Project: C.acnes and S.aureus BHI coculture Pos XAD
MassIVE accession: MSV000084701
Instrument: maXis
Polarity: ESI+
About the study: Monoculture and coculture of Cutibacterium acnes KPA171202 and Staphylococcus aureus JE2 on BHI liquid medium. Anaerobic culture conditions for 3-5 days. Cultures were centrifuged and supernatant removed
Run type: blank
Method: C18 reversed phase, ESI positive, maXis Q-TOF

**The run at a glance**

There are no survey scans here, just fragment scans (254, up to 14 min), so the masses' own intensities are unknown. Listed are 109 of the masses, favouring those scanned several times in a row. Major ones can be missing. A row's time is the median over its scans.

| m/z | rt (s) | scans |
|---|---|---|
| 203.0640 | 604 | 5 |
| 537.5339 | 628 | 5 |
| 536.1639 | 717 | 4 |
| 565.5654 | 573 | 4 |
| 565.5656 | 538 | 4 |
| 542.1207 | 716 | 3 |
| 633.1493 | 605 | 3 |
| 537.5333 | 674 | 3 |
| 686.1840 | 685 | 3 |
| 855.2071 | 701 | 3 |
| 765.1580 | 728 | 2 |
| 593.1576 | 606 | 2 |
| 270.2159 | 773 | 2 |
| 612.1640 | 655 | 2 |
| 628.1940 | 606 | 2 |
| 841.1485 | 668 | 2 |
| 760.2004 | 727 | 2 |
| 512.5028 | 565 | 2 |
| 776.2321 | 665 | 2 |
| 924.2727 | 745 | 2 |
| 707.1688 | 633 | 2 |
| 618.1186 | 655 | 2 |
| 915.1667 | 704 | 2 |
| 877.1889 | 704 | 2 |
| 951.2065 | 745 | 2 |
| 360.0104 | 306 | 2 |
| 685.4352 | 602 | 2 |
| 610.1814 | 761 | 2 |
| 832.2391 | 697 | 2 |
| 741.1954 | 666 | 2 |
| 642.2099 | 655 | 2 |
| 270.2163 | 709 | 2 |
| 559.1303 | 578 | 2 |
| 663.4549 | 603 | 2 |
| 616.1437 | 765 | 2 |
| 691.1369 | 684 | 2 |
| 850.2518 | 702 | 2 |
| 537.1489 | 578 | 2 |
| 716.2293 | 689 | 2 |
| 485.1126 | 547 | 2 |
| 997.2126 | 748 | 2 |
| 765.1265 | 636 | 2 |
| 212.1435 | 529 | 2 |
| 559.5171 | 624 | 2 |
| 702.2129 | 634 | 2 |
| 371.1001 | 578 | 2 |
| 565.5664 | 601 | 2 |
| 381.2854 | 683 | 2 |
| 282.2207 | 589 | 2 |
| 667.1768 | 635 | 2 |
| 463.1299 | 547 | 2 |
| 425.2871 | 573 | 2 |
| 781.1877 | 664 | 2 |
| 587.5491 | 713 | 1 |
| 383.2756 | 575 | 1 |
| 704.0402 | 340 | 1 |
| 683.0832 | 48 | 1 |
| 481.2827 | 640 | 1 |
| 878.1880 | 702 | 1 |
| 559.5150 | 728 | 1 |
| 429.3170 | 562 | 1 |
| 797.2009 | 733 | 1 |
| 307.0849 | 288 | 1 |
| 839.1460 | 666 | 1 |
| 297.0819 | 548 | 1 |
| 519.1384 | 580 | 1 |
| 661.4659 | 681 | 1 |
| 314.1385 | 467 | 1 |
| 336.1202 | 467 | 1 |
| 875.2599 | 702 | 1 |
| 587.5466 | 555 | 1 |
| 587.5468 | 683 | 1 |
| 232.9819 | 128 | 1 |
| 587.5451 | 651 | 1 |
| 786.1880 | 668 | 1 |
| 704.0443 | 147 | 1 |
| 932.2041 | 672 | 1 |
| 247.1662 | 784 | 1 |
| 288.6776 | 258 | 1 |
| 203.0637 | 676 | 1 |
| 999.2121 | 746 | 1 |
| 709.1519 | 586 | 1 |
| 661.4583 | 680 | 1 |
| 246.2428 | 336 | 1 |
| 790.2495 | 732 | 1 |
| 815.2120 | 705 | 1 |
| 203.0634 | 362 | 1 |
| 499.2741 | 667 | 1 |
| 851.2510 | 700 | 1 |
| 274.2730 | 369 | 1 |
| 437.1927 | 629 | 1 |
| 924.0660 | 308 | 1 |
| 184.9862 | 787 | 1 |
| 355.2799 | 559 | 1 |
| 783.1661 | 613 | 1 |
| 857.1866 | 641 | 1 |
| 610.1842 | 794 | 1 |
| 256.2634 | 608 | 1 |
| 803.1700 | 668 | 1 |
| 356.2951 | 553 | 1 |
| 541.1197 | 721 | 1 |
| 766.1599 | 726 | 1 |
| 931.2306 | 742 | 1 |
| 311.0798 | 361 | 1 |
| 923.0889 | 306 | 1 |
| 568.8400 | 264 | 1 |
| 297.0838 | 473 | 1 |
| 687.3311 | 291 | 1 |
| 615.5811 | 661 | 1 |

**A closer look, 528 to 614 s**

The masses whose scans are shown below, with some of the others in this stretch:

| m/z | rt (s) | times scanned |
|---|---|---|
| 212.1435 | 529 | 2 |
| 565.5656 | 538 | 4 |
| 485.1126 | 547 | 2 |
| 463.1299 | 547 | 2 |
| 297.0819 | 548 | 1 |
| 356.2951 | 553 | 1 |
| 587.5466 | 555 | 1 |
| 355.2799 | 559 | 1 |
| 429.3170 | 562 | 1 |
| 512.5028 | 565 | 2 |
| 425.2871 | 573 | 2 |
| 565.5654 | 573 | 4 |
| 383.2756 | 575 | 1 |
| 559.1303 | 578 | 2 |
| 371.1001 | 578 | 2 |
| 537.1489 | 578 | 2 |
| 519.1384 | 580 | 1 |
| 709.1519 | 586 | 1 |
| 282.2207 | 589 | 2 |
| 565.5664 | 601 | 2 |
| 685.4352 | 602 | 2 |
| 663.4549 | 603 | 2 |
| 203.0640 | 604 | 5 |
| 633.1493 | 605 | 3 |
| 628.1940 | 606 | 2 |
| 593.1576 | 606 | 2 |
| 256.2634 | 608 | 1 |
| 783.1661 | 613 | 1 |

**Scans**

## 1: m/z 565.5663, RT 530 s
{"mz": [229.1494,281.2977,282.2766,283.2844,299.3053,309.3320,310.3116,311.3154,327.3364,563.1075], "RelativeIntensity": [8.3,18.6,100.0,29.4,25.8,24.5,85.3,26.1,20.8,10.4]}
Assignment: [M+H]+ of C36H72N2O2; probably N-[2-(hexadecanoylamino)ethyl]octadecanamide, CCCCCCCCCCCCCCCCCC(=O)NCCNC(=O)CCCCCCCCCCCCCCC or a near isomer. Estimated probability 0.74. Class: Fatty Acyls. A better scan would help confirm this.
Fragment ions: 327.3364 C20H43N2O+; 299.3053 C18H39N2O+; 282.2766 C18H36NO+

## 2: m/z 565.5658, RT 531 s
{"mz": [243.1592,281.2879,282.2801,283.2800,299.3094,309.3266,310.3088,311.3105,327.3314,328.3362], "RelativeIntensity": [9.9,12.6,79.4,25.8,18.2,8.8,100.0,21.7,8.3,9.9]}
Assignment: The ion is C36H73N2O2+. A better scan would help confirm this.

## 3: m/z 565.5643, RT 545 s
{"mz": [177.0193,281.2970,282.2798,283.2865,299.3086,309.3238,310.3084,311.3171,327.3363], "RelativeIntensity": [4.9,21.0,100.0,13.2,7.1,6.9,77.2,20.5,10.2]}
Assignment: [M+H]+ of C36H72N2O2; probably N-[2-(hexadecanoylamino)ethyl]octadecanamide, CCCCCCCCCCCCCCCCCC(=O)NCCNC(=O)CCCCCCCCCCCCCCC or a near isomer. Estimated probability 0.73. Class: Fatty Acyls.
Fragment ions: 327.3363 C20H43N2O+; 310.3084 C20H40NO+; 309.3238 C20H41N2+; 282.2798 C18H36NO+

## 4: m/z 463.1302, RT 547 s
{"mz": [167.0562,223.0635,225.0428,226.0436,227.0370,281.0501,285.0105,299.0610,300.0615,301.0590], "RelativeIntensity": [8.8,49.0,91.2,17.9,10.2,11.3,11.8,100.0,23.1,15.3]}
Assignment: Unknown.

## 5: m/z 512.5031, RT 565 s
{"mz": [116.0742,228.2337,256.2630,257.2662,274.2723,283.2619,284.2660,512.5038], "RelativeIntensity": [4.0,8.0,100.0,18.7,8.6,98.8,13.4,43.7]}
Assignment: The ion is C32H66NO3+. A better scan would help confirm this. Estimated probability 0.95.
Fragment ions: 512.5038 C32H66NO3+ (precursor); 283.2619 C18H35O2+; 274.2723 C16H36NO2+; 256.2630 C16H34NO+

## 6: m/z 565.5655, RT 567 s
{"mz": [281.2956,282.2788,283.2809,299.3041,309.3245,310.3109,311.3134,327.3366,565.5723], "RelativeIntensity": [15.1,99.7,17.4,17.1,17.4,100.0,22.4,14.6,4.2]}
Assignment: [M+H]+ of C36H72N2O2; probably N-[2-(hexadecanoylamino)ethyl]octadecanamide, CCCCCCCCCCCCCCCCCC(=O)NCCNC(=O)CCCCCCCCCCCCCCC or a near isomer. Estimated probability 0.73.
Fragment ions: 327.3366 C20H43N2O+; 310.3109 C20H40NO+; 309.3245 C20H41N2+; 299.3041 C18H39N2O+; 282.2788 C18H36NO+; 281.2956 C18H37N2+

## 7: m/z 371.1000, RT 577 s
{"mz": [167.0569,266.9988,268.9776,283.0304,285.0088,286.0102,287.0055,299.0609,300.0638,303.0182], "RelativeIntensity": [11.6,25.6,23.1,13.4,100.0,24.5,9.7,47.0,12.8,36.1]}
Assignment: Reads as siloxane background ion. Estimated probability 0.95.

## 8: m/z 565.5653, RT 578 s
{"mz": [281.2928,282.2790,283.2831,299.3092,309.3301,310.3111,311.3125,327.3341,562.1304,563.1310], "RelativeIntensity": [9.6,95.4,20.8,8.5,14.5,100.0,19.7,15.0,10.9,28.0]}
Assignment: Ion formula probably C36H73N2O2+. This spectrum alone may not be enough to confirm it. Estimated probability 0.83.
Fragment ions: 327.3341 C20H43N2O+; 310.3111 C20H40NO+; 282.2790 C18H36NO+; 281.2928 C18H37N2+
Candidates for C36H72N2O2 [M+H]+, with the chance of each: N-[2-(hexadecanoylamino)ethyl]octadecanamide, CCCCCCCCCCCCCCCCCC(=O)NCCNC(=O)CCCCCCCCCCCCCCC (0.11); CCCCCCCCCCCCCCCC(=O)NCCN(CC)C(=O)CCCCCCCCCCCCCCC (in silico) (0.05); not listed (0.84)

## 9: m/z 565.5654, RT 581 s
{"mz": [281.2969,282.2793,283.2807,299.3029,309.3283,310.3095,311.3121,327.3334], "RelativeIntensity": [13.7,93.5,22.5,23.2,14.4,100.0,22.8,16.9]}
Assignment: Ion formula probably C36H73N2O2+. This spectrum alone may not be enough to confirm it. Estimated probability 0.82.
Fragment ions: 310.3095 C20H40NO+; 299.3029 C18H39N2O+; 282.2793 C18H36NO+
Candidates for C36H72N2O2 [M+H]+, with the chance of each: N-[2-(hexadecanoylamino)ethyl]octadecanamide, CCCCCCCCCCCCCCCCCC(=O)NCCNC(=O)CCCCCCCCCCCCCCC (0.11); CCCCCCCCCCCCCCCC(=O)NCCN(CC)C(=O)CCCCCCCCCCCCCCC (in silico) (0.05); not listed (0.84)

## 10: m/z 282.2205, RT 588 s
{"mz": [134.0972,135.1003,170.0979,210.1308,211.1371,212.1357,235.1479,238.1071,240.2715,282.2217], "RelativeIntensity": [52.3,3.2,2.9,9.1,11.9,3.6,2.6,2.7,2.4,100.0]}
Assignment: The ion is C20H28N+. A better scan would help confirm this.

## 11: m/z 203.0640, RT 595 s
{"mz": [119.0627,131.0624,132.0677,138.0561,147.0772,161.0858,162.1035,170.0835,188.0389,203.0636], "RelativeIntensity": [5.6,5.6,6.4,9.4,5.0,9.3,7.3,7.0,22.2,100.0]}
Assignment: The ion is C11H11N2S+. A better scan would help confirm this.

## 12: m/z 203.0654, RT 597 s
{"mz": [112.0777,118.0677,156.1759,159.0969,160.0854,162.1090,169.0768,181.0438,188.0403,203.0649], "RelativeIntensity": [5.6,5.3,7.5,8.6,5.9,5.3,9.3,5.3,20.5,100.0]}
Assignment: Mass differences fit H2S to 169.0768.

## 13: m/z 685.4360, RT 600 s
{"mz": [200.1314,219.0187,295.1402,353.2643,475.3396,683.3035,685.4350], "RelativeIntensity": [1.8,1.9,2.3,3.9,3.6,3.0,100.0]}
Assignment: The ion is C42H63NaO4P+. This ion alone may not settle the call.

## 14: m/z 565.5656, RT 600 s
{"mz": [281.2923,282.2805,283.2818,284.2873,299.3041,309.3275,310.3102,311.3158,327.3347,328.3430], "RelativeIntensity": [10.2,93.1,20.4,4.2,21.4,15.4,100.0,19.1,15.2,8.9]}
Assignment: The ion is C36H73N2O2+. A better scan would help confirm this.

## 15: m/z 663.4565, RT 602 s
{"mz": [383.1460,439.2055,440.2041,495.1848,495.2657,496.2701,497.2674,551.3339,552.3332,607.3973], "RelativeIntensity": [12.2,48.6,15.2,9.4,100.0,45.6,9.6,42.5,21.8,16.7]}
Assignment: Level 2: Tris(2,4-di-tert-butylphenyl)phosphate | C42H63O4P | [M+H]+ | CC(C)(C)c1ccc(OP(=O)(Oc2ccc(C(C)(C)C)cc2C(C)(C)C)Oc2ccc(C(C)(C)C)cc2C(C)(C)C)c(C(C)(C)C)c1. Belongs to Organic acids and derivatives / Organic phosphoric acids and derivatives.
Fragment ions: 552.3332 C34H49O4P+•; 495.2657 C30H40O4P+

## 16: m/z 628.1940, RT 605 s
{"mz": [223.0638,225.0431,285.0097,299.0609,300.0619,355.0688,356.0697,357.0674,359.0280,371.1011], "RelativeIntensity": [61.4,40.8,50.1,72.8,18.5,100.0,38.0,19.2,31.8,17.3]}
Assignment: Reads as siloxane background ion. Estimated probability 0.95.

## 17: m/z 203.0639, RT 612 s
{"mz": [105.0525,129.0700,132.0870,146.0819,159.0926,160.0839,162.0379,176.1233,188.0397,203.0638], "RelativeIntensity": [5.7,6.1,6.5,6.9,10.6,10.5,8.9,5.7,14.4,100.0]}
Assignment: The ion is C11H11N2S+. A better scan would help confirm this.

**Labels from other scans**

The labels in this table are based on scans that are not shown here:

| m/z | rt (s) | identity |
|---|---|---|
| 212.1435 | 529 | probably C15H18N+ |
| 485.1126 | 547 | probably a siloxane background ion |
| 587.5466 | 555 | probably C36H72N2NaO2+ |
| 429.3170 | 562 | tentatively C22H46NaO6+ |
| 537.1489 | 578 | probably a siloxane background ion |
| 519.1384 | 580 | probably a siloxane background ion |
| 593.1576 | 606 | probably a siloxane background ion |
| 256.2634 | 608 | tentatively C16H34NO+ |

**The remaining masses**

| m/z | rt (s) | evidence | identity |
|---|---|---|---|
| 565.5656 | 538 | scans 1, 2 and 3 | likely N-[2-(hexadecanoylamino)ethyl]octadecanamide or an isomer, C36H72N2O2 [M+H]+, usually a lab contaminant |
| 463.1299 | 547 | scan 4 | unknown |
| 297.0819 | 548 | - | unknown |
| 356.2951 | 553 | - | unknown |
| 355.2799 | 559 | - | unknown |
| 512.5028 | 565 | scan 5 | probably C32H66NO3+ |
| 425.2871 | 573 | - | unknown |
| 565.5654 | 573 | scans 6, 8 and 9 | likely N-[2-(hexadecanoylamino)ethyl]octadecanamide or an isomer, C36H72N2O2 [M+H]+, usually a lab contaminant |
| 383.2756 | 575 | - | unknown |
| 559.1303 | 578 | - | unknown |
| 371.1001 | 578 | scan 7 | probably a siloxane background ion |
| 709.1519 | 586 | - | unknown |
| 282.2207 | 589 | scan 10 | probably C20H28N+ |
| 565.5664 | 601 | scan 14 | probably C36H73N2O2+ |
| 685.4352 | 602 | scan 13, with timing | probably [M+Na]+ of the molecule that gives 663.4549 (putatively Tris(2,4-di-tert-butylphenyl)phosphate), usually a lab contaminant |
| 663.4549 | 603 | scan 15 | putatively Tris(2,4-di-tert-butylphenyl)phosphate, C42H63O4P [M+H]+, usually a lab contaminant |
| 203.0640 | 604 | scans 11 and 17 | probably C11H11N2S+ |
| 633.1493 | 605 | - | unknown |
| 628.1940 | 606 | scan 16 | probably a siloxane background ion |
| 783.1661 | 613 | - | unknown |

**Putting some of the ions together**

- At 603 s, 2 masses probably come from one molecule, putatively Tris(2,4-di-tert-butylphenyl)phosphate (C42H63O4P), usually a lab contaminant: 663.4549 [M+H]+ and 685.4352 [M+Na]+.